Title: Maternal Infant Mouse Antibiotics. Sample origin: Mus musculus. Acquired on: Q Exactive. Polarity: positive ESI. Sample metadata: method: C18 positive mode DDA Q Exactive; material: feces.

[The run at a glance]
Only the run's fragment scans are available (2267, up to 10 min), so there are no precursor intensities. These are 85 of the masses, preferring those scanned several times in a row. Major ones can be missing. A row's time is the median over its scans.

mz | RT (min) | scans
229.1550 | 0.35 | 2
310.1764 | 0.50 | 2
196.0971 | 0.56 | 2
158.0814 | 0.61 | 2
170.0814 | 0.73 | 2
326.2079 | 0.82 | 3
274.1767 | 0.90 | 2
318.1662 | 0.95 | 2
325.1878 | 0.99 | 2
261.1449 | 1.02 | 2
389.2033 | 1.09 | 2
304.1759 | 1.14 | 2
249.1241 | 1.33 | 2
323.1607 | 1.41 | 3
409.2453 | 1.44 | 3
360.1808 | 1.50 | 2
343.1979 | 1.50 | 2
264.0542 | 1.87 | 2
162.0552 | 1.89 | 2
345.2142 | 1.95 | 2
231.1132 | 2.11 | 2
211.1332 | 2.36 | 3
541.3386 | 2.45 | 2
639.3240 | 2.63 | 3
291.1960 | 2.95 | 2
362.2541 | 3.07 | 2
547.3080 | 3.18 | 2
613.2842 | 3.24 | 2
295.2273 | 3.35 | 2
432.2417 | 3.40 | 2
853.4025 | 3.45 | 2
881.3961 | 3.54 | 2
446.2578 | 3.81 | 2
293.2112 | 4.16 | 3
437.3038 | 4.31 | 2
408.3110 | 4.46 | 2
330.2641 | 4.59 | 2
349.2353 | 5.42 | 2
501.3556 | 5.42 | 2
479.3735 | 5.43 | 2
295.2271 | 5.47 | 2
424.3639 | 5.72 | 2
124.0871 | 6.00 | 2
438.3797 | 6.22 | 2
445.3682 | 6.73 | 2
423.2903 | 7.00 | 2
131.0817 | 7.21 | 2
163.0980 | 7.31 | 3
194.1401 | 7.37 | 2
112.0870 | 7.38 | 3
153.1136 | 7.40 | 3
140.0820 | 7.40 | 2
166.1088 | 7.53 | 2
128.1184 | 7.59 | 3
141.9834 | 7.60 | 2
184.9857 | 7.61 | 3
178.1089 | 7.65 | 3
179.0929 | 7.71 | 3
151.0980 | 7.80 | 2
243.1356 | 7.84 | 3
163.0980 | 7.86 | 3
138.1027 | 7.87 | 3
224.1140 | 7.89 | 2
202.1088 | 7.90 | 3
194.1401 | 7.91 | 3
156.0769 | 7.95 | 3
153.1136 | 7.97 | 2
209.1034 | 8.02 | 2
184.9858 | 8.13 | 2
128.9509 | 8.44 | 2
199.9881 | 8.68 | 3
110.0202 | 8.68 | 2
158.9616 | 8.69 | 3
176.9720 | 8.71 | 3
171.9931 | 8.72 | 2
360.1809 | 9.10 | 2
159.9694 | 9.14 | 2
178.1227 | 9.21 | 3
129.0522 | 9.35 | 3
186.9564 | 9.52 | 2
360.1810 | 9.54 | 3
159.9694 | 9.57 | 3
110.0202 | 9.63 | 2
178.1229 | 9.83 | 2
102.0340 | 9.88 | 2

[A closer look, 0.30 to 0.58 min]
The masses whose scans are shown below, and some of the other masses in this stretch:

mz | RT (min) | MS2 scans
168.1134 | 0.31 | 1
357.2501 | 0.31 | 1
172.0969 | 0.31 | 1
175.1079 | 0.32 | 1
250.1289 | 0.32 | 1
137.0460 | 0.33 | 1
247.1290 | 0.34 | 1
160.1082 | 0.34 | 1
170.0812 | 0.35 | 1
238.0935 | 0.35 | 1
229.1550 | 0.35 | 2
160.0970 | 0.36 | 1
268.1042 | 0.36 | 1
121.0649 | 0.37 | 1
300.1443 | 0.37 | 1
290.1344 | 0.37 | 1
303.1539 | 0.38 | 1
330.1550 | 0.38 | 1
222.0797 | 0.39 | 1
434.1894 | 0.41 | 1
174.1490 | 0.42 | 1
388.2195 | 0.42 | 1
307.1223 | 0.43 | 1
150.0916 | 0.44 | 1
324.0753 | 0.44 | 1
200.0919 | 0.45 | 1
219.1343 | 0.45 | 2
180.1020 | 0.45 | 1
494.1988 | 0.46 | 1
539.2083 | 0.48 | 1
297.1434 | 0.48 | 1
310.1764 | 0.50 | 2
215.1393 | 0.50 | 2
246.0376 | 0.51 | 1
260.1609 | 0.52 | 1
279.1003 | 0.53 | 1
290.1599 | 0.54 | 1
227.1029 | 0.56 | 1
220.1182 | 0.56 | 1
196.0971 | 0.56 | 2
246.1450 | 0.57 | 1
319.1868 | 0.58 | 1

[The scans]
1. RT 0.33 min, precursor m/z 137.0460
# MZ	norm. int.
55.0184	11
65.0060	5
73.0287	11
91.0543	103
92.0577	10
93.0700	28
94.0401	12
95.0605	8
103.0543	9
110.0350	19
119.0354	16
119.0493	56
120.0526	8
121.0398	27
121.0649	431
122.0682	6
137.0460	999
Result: Composition C5H5N4O+; not identified further.

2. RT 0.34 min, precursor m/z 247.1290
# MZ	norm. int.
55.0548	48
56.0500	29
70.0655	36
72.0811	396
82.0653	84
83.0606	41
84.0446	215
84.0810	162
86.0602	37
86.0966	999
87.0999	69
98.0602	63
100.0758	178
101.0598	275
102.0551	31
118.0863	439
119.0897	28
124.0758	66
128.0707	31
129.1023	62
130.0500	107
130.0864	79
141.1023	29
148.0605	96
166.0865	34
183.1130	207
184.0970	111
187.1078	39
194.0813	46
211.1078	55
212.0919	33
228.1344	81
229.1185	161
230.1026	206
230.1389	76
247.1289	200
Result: Ion C10H19N2O5+, likely [M+H]+ of C10H18N2O5; structure open. Class: Carboxylic acids and derivatives.
Peak formulas, by exact mass:
- 55.0548 C4H7+ (loss of C6H12N2O5)
- 72.0811 C4H10N+ (loss of C6H9NO5)
- 82.0653 C5H8N+ (loss of C5H11NO5)
- 83.0606 C4H7N2+ (loss of C6H12O5)
- 84.0446 C4H6NO+ (loss of C6H13NO4)
- 84.0810 C5H10N+ (loss of C5H9NO5)
- 86.0966 C5H12N+ (loss of C5H7NO5)
- 98.0602 C5H8NO+ (loss of C5H11NO4)
- 100.0758 C5H10NO+ (loss of C5H9NO4)
- 101.0598 C5H9O2+ (loss of C5H10N2O3)
- 118.0863 C5H12NO2+ (loss of C5H7NO3)
- 124.0758 C7H10NO+ (loss of C3H9NO4)
- 129.1023 C6H13N2O+ (loss of C4H6O4)
- 130.0500 C5H8NO3+ (loss of C5H11NO2)
- 130.0864 C6H12NO2+ (loss of C4H7NO3)
- 148.0605 C5H10NO4+ (loss of C5H9NO)
- 183.1130 C9H15N2O2+ (loss of CH2O2 + H2O)
- 184.0970 C9H14NO3+ (loss of CH5NO2)
- 194.0813 C10H12NO3+ (loss of 2 H2O + NH3)
- 211.1078 C10H15N2O3+ (loss of 2 H2O)
- 229.1185 C10H17N2O4+ (loss of H2O)
- 230.1026 C10H16NO5+ (loss of NH3)
- 247.1289 C10H19N2O5+ precursor
Ranked candidates for C10H18N2O5 [M+H]+:
- 2-(5-aminopentanoylamino)pentanedioic acid, NCCCCC(=O)NC(CCC(=O)O)C(=O)O: 0.16
- gamma-glutamylvaline, CC(C)C(NC(=O)CCC(N)C(=O)O)C(=O)O: 0.08
- not listed: 0.76

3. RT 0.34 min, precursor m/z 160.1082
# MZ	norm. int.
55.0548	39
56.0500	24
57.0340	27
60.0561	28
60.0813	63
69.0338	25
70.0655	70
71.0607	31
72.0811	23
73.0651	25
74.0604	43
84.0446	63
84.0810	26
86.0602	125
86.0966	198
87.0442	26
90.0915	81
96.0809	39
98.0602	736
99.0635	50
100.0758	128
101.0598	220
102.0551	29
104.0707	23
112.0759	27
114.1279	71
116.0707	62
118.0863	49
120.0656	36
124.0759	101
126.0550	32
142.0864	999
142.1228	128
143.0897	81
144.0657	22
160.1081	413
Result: Ion C6H14N3O2+, likely [M+H]+ of C6H13N3O2; structure open.
Peak formulas, by exact mass:
- 60.0813 C3H10N+ (loss of C3H4N2O2)
- 70.0655 C4H8N+ (loss of C2H6N2O2)
- 74.0604 C3H8NO+ (loss of C3H6N2O)
- 84.0446 C4H6NO+ (loss of C2H8N2O)
- 86.0602 C4H8NO+ (loss of C2H6N2O)
- 86.0966 C5H12N+ (loss of CH2N2O2)
- 90.0915 C4H12NO+ (loss of C2H2N2O)
- 98.0602 C5H8NO+ (loss of CH6N2O)
- 100.0758 C5H10NO+ (loss of CH4N2O)
- 101.0598 C5H9O2+ (loss of CH5N3)
- 116.0707 C5H10NO2+ (loss of CH4N2)
- 118.0863 C5H12NO2+ (loss of CH2N2)
- 160.1081 C6H14N3O2+ precursor
Ranked candidates for C6H13N3O2 [M+H]+:
- delta-guanidinovaleric acid, N=C(N)NCCCCC(=O)O: 0.14
- not listed: 0.86

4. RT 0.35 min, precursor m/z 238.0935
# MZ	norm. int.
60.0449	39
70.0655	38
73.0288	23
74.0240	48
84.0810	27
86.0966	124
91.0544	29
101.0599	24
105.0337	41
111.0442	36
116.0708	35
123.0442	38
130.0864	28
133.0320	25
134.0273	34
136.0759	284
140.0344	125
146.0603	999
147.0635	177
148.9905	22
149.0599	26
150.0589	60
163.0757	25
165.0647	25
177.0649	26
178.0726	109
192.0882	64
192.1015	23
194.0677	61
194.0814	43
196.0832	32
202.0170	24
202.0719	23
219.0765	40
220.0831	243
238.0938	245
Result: Losses from the precursor: H2O to 220.0831, C2H4O2 to 178.0726. By mass alone: 136.0759 C8H10NO+, 86.0966 C5H12N+. Commonly read as 136.0759 (tyrosine immonium), though other structures fit.

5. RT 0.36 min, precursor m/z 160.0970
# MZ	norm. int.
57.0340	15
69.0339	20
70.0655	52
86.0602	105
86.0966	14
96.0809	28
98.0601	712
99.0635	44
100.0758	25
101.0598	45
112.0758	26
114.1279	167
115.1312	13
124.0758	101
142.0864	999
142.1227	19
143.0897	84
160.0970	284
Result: Composition C7H14NO3+; not identified further. Class: Pyrrolidines.
Peak formulas, by exact mass:
- 70.0655 C4H8N+ (loss of C3H6O3)
- 86.0602 C4H8NO+ (loss of C3H6O2)
- 98.0601 C5H8NO+ (loss of C2H6O2)
- 101.0598 C5H9O2+ (loss of C2H5NO)
- 124.0758 C7H10NO+ (loss of 2 H2O)
- 142.0864 C7H12NO2+ (loss of H2O)
- 160.0970 C7H14NO3+ precursor

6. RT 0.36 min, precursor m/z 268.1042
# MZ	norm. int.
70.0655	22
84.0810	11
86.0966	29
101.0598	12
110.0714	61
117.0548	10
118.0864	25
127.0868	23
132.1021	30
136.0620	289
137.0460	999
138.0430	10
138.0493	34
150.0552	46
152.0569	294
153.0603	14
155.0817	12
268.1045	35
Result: Likely Adenosine, Nc1ncnc2c1ncn2C1OC(CO)C(O)C1O (C10H13N5O4, [M+H]+). Class: Purine nucleosides.
Peak formulas, by exact mass:
- 110.0714 C5H8N3+ (loss of C5H6N2O4)
- 136.0620 C5H6N5+ protonated adenine
- 137.0460 C5H5N4O+ (loss of C5H9NO3)
- 150.0552 C8H8NO2+ (loss of C2H6N4O2)
- 152.0569 C5H6N5O+ (loss of C5H8O3)
- 268.1045 C10H14N5O4+ precursor
Ranked candidates for C10H13N5O4 [M+H]+:
- Adenosine, Nc1ncnc2c1ncn2C1OC(CO)C(O)C1O: 0.77
- not listed: 0.23

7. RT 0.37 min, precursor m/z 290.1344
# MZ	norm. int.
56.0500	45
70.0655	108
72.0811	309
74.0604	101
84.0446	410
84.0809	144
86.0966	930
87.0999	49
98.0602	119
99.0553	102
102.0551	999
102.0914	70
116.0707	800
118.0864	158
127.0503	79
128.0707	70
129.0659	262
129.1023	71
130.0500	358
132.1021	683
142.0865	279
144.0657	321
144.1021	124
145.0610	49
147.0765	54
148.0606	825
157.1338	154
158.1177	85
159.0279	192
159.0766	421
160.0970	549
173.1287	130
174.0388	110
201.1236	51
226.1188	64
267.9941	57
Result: Ion C11H20N3O6+, likely [M+H]+ of C11H19N3O6; structure open.
Peak formulas, by exact mass:
- 56.0500 C3H6N+
- 70.0655 C4H8N+
- 72.0811 C4H10N+
- 74.0604 C3H8NO+
- 84.0446 C4H6NO+
- 84.0809 C5H10N+
- 86.0966 C5H12N+
- 98.0602 C5H8NO+ (loss of C6H12N2O5)
- 99.0553 C4H7N2O+ (loss of C7H13NO5)
- 102.0551 C4H8NO2+ (loss of C7H12N2O4)
- 102.0914 C5H12NO+ (loss of C6H8N2O5)
- 116.0707 C5H10NO2+ (loss of C6H10N2O4)
- 118.0864 C5H12NO2+ (loss of C6H8N2O4)
- 127.0503 C5H7N2O2+ (loss of C6H13NO4)
- 128.0707 C6H10NO2+ (loss of C5H10N2O4)
- 129.0659 C5H9N2O2+ (loss of C6H11NO4)
- 129.1023 C6H13N2O+ (loss of C5H7NO5)
- 130.0500 C5H8NO3+ (loss of C6H12N2O3)
- 132.1021 C6H14NO2+ (loss of C5H6N2O4)
- 142.0865 C7H12NO2+ (loss of C4H8N2O4)
- 144.0657 C6H10NO3+ (loss of C5H10N2O3)
- 144.1021 C7H14NO2+ (loss of C4H6N2O4)
- 145.0610 C5H9N2O3+ (loss of C6H11NO3)
- 147.0765 C5H11N2O3+ (loss of C6H9NO3)
- 148.0606 C5H10NO4+ (loss of C6H10N2O2)
- 157.1338 C8H17N2O+ (loss of C3H3NO5)
- 158.1177 C8H16NO2+ (loss of C3H4N2O4)
- 159.0279 C4H5N3O4+•
- 159.0766 C6H11N2O3+ (loss of C5H9NO3)
- 160.0970 C7H14NO3+ (loss of C4H6N2O3)
- 173.1287 C8H17N2O2+ (loss of C3H3NO4)
- 201.1236 C9H17N2O3+ (loss of C2H3NO3)
- 226.1188 C10H16N3O3+ (loss of CH2O2 + H2O)

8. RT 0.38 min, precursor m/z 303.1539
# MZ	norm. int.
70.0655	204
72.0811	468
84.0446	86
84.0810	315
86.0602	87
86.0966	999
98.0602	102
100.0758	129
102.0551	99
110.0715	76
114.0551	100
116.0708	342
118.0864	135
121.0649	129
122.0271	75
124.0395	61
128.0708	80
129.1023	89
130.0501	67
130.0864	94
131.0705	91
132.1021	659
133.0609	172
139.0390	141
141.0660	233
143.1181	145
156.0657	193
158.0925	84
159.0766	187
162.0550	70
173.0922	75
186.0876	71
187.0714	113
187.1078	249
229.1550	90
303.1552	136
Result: By mass alone: 173.0922 C7H13N2O3+, 159.0766 C6H11N2O3+, 158.0925 C6H12N3O2+, 156.0657 C7H10NO3+, 143.1181 C7H15N2O+, 141.0660 C6H9N2O2+, 139.0390 C7H7O3+, 132.1021 C6H14NO2+, 131.0705 C6H11O3+, 130.0864 C6H12NO2+, 130.0501 C5H8NO3+, 129.1023 C6H13N2O+, 128.0708 C6H10NO2+, 124.0395 C6H6NO2+, 121.0649 C8H9O+, 118.0864 C5H12NO2+, 116.0708 C5H10NO2+, 114.0551 C5H8NO2+, 110.0715 C5H8N3+, 102.0551 C4H8NO2+, 100.0758 C5H10NO+, 98.0602 C5H8NO+, 86.0966 C5H12N+, 86.0602 C4H8NO+, 84.0810 C5H10N+, 84.0446 C4H6NO+, 72.0811 C4H10N+, 70.0655 C4H8N+. Commonly read as 86.0966 (leucine or isoleucine immonium), 84.0810 (lysine or pipecolate immonium), 70.0655 (proline immonium), though other structures fit.

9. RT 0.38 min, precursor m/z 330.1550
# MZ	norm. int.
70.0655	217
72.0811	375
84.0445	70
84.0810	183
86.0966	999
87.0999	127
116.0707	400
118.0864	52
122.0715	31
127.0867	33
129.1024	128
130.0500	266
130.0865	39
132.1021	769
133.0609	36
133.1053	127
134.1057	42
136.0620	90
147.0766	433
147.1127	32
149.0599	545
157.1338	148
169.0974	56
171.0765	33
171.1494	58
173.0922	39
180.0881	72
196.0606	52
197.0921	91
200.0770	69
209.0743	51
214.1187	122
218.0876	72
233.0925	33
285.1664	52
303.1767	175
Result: Tentative composition C15H24NO7+.
Peak formulas, by exact mass:
- 70.0655 C4H8N+
- 72.0811 C4H10N+
- 84.0445 C4H6NO+
- 84.0810 C5H10N+
- 86.0966 C5H12N+
- 116.0707 C5H10NO2+
- 118.0864 C5H12NO2+
- 130.0500 C5H8NO3+
- 132.1021 C6H14NO2+ (loss of C9H10O5)
- 149.0599 C9H9O2+ (loss of C6H15NO5)
- 196.0606 C9H10NO4+ (loss of C6H14O3)
- 200.0770 C5H14NO7+ (loss of C10H10)

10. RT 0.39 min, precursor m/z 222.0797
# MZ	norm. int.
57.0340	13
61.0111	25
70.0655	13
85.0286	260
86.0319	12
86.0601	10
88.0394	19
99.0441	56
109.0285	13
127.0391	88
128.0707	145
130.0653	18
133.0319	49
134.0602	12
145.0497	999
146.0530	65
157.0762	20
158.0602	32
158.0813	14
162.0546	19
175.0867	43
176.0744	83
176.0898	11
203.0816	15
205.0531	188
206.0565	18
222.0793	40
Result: Tentative composition C8H16NO4S+.
Peak formulas, by exact mass:
- 85.0286 C4H5O2+ (loss of C4H11NO2S)
- 99.0441 C5H7O2+ (loss of C3H9NO2S)
- 127.0391 C6H7O3+
- 128.0707 C6H10NO2+ (loss of C2H6O2S)
- 133.0319 C5H9O2S+ (loss of C3H7NO2)
- 145.0497 C6H9O4+ (loss of C2H7NS)
- 176.0744 C7H14NO2S+ (loss of CH2O2)
- 205.0531 C8H13O4S+ (loss of NH3)
- 222.0793 C8H16NO4S+ precursor

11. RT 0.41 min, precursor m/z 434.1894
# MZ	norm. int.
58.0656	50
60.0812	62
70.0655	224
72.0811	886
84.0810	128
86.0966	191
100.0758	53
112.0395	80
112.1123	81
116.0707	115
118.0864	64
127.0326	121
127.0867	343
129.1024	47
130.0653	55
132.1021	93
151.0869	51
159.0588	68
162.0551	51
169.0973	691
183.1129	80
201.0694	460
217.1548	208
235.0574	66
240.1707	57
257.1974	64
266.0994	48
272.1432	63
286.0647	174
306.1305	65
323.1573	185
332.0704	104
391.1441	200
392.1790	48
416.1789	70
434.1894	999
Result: Ion C17H32N5O4S2+, likely [M+H]+ of C17H31N5O4S2; structure open.
Peak formulas, by exact mass:
- 58.0656 C3H8N+
- 60.0812 C3H10N+
- 70.0655 C4H8N+
- 72.0811 C4H10N+
- 84.0810 C5H10N+
- 86.0966 C5H12N+
- 100.0758 C5H10NO+
- 112.0395 C5H6NO2+
- 112.1123 C7H14N+
- 116.0707 C5H10NO2+
- 118.0864 C5H12NO2+
- 127.0326 C5H7N2S+
- 127.0867 C6H11N2O+
- 129.1024 C6H13N2O+
- 130.0653 C9H8N+
- 132.1021 C6H14NO2+
- 151.0869 C8H11N2O+
- 159.0588 C6H11N2OS+
- 162.0551 C9H8NO2+
- 169.0973 C8H13N2O2+
- 183.1129 C9H15N2O2+
- 217.1548 C10H21N2O3+
- 240.1707 C12H22N3O2+ (loss of C5H10N2O2S2)
- 257.1974 C12H25N4O2+ (loss of C5H7NO2S2)
- 266.0994 C9H20N3O2S2+ (loss of C8H12N2O2)
- 272.1432 C12H22N3O2S+ (loss of C5H10N2O2S)
- 286.0647 C6H16N5O4S2+ (loss of C11H16)
- 306.1305 C12H24N3O2S2+ (loss of C5H8N2O2)
- 323.1573 C12H27N4O2S2+ (loss of C5H5NO2)
- 392.1790 C15H30N5O3S2+ (loss of C2H2O)
- 416.1789 C17H30N5O3S2+ (loss of H2O)
- 434.1894 C17H32N5O4S2+ precursor

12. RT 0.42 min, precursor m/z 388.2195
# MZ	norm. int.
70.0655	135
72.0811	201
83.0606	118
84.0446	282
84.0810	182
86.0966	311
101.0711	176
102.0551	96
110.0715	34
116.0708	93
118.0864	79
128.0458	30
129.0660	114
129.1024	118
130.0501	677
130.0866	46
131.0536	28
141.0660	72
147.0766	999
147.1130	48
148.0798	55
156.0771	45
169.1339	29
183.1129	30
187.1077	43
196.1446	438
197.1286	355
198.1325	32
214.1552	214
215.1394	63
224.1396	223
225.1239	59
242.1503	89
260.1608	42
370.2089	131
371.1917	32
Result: Ion C16H30N5O6+, likely [M+H]+ of C16H29N5O6; structure open. Class: Polypeptides.
Peak formulas, by exact mass:
- 70.0655 C4H8N+
- 72.0811 C4H10N+
- 83.0606 C4H7N2+
- 84.0446 C4H6NO+
- 84.0810 C5H10N+
- 86.0966 C5H12N+
- 101.0711 C4H9N2O+
- 102.0551 C4H8NO2+
- 116.0708 C5H10NO2+
- 118.0864 C5H12NO2+
- 129.0660 C5H9N2O2+
- 129.1024 C6H13N2O+
- 130.0501 C5H8NO3+
- 130.0866 C6H12NO2+
- 141.0660 C6H9N2O2+
- 147.0766 C5H11N2O3+
- 147.1130 C6H15N2O2+
- 156.0771 C6H10N3O2+
- 187.1077 C8H15N2O3+
- 196.1446 C10H18N3O+ (loss of C6H12N2O5)
- 197.1286 C10H17N2O2+ (loss of C6H13N3O4)
- 214.1552 C10H20N3O2+ (loss of C6H10N2O4)
- 215.1394 C10H19N2O3+ (loss of C6H11N3O3)
- 224.1396 C11H18N3O2+ (loss of C5H12N2O4)
- 225.1239 C11H17N2O3+ (loss of C5H13N3O3)
- 242.1503 C11H20N3O3+ (loss of C5H10N2O3)
- 260.1608 C11H22N3O4+ (loss of C5H8N2O2)
- 370.2089 C16H28N5O5+ (loss of H2O)
Ranked candidates for C16H29N5O6 [M+H]+:
- Gln-Leu-Gln, CC(C)CC(NC(=O)C(N)CCC(N)=O)C(=O)NC(CCC(N)=O)C(=O)O: 0.43
- Gln-Ile-Gln, CCC(C)C(NC(=O)C(N)CCC(N)=O)C(=O)NC(CCC(N)=O)C(=O)O: 0.06
- not listed: 0.51

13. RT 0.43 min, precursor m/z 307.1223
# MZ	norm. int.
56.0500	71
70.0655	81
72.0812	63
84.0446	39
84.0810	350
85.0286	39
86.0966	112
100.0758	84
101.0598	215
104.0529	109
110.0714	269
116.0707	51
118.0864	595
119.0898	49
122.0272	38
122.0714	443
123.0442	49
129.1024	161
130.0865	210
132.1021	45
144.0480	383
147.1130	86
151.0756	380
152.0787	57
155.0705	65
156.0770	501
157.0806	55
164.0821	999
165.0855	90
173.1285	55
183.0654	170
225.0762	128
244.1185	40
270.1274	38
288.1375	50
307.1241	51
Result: Ion C14H19N4O2S+, likely [M]+ of C14H19N4O2S; structure open. This scan alone may not settle the call.
Peak formulas, by exact mass:
- 56.0500 C3H6N+
- 70.0655 C4H8N+
- 72.0812 C4H10N+
- 84.0810 C5H10N+
- 86.0966 C5H12N+
- 100.0758 C5H10NO+
- 101.0598 C5H9O2+
- 104.0529 C4H10NS+
- 110.0714 C5H8N3+ (loss of C9H11NO2S)
- 116.0707 C5H10NO2+ (loss of C9H9N3S)
- 118.0864 C5H12NO2+ (loss of C9H7N3S)
- 122.0714 C6H8N3+ (loss of C8H11NO2S)
- 123.0442 C7H7O2+ (loss of C7H12N4S)
- 129.1024 C6H13N2O+ (loss of C8H6N2OS)
- 130.0865 C6H12NO2+ (loss of C8H7N3S)
- 132.1021 C6H14NO2+ (loss of C8H5N3S)
- 144.0480 C6H10NOS+ (loss of C8H9N3O)
- 147.1130 C6H15N2O2+ (loss of C8H4N2S)
- 151.0756 C9H11O2+ (loss of C5H8N4S)
- 156.0770 C6H10N3O2+ (loss of C8H9NS)
- 164.0821 C8H10N3O+ (loss of C6H9NOS)
- 307.1241 C14H19N4O2S+ precursor
Ranked candidates for C14H19N4O2S [M]+:
- CC(=O)Nc1nc(C)ncc1C[n+]1csc(CCO)c1C (in silico): 0.13
- CC(=O)OCCc1sc[n+](Cc2cnc(C)nc2N)c1C: 0.07
- CC(=O)Nc1ccc(C[n+]2csc(CCO)c2C)c(N)n1: 0.04
- not listed: 0.76

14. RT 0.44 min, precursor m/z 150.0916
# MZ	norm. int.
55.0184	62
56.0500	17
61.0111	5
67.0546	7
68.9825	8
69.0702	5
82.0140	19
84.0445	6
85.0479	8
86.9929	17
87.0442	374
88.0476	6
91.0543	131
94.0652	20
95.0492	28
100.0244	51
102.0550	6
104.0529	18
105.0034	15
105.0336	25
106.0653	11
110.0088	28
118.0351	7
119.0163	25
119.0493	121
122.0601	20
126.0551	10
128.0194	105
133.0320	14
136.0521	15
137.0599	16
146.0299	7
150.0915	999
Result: Tentative composition C9H12NO+.

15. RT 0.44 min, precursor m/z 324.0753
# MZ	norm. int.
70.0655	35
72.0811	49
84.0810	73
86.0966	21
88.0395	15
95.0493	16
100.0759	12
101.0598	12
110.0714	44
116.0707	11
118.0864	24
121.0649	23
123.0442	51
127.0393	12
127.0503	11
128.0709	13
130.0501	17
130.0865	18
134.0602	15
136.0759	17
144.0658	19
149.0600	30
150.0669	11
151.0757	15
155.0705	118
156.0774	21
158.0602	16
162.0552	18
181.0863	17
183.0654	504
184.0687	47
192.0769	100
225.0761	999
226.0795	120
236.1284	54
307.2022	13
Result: By mass alone: 155.0705 C8H11O3+, 123.0442 C7H7O2+, 84.0810 C5H10N+.

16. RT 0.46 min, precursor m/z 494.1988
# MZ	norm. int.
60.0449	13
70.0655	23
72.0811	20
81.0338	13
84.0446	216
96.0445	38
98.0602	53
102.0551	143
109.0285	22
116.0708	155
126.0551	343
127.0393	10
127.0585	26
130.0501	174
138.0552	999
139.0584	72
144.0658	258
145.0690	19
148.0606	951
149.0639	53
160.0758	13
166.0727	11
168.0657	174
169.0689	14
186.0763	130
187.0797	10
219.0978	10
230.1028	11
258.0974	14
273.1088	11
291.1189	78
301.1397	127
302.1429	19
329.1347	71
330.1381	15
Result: Tentatively CC(=O)NC1C(O)OC(CO)C(O)C1OC(C)C(=O)NC(C)C(=O)NC(CCC(=O)O)C(=O)O or a related isomer (C19H31N3O12, [M+H]+).
Peak formulas, by exact mass:
- 84.0446 C4H6NO+
- 98.0602 C5H8NO+
- 102.0551 C4H8NO2+
- 116.0708 C5H10NO2+
- 126.0551 C6H8NO2+
- 130.0501 C5H8NO3+
- 138.0552 C7H8NO2+
- 144.0658 C6H10NO3+
- 148.0606 C5H10NO4+
- 168.0657 C8H10NO3+
- 186.0763 C8H12NO4+
- 291.1189 C11H19N2O7+
- 301.1397 C13H21N2O6+ (loss of C6H11NO6)
- 329.1347 C14H21N2O7+ (loss of C5H11NO5)

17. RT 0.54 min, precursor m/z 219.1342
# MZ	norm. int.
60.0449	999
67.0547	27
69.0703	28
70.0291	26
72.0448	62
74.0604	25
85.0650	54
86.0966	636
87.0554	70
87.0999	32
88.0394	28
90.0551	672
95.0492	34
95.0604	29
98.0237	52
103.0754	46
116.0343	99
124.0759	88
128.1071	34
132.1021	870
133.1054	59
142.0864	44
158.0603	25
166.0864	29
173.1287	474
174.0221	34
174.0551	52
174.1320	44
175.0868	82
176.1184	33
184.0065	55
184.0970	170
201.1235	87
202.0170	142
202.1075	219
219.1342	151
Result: Formula C9H18N2O4, ion [M+H]+. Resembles Serylleucine (CC(C)CC(NC(=O)C(N)CO)C(=O)O) but not peak for peak; possibly an isomer. Belongs to Carboxylic acids and derivatives.
Peak formulas, by exact mass:
- 60.0449 C2H6NO+ (loss of C7H13NO3)
- 70.0291 C3H4NO+ (loss of C6H15NO3)
- 86.0966 C5H12N+ (loss of C4H7NO4)
- 87.0554 C3H7N2O+ (loss of C6H12O3)
- 90.0551 C3H8NO2+ (loss of C6H11NO2)
- 128.1071 C7H14NO+ (loss of C2H5NO3)
- 132.1021 C6H14NO2+ (loss of C3H5NO2)
- 173.1287 C8H17N2O2+ (loss of CH2O2)
- 184.0970 C9H14NO3+ (loss of H2O + NH3)
- 201.1235 C9H17N2O3+ (loss of H2O)
- 202.1075 C9H16NO4+ (loss of NH3)
- 219.1342 C9H19N2O4+ precursor

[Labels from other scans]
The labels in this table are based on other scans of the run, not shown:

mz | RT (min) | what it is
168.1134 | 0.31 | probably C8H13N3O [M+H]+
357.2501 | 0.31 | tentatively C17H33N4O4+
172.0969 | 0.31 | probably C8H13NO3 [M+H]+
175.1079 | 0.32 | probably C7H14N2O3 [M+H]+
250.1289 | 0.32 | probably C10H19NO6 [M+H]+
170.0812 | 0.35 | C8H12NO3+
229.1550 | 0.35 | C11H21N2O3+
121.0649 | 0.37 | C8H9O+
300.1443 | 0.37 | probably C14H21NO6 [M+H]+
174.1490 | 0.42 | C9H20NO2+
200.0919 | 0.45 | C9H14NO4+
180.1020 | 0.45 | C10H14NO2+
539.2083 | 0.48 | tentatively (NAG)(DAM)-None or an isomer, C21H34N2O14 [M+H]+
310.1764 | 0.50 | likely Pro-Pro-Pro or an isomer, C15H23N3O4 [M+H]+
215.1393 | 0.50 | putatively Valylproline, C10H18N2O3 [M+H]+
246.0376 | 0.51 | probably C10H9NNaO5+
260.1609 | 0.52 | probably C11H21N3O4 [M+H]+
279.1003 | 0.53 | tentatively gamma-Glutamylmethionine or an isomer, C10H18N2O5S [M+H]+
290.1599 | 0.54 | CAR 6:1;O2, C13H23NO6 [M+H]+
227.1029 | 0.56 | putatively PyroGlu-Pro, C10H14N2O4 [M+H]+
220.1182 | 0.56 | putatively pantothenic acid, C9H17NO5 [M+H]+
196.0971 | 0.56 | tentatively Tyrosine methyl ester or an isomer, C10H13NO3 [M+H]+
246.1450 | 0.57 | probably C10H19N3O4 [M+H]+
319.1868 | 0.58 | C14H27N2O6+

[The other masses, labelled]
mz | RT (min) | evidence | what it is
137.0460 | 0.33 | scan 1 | probably C5H5N4O+
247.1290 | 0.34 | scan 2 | probably C10H18N2O5 [M+H]+
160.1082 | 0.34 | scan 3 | probably C6H13N3O2 [M+H]+
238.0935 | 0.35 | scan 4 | unassigned
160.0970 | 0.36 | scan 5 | C7H14NO3+
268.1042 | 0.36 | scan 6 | likely Adenosine, C10H13N5O4 [M+H]+
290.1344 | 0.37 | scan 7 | probably C11H19N3O6 [M+H]+
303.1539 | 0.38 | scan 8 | unassigned
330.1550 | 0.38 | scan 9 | tentatively C15H24NO7+
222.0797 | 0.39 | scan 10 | tentatively C8H16NO4S+
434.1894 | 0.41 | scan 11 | probably C17H31N5O4S2 [M+H]+
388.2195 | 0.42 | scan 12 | probably C16H29N5O6 [M+H]+
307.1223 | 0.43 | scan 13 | probably C14H19N4O2S [M]+
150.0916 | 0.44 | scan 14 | tentatively C9H12NO+
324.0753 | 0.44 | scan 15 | unassigned
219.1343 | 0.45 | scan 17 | tentatively Serylleucine or an isomer, C9H18N2O4 [M+H]+
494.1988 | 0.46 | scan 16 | tentatively CC(=O)NC1C(O)OC(CO)C(O)C1OC(C)C(=O)NC(C)C(=O)NC(CCC(=O)O)C(=O)O or an isomer, C19H31N3O12 [M+H]+
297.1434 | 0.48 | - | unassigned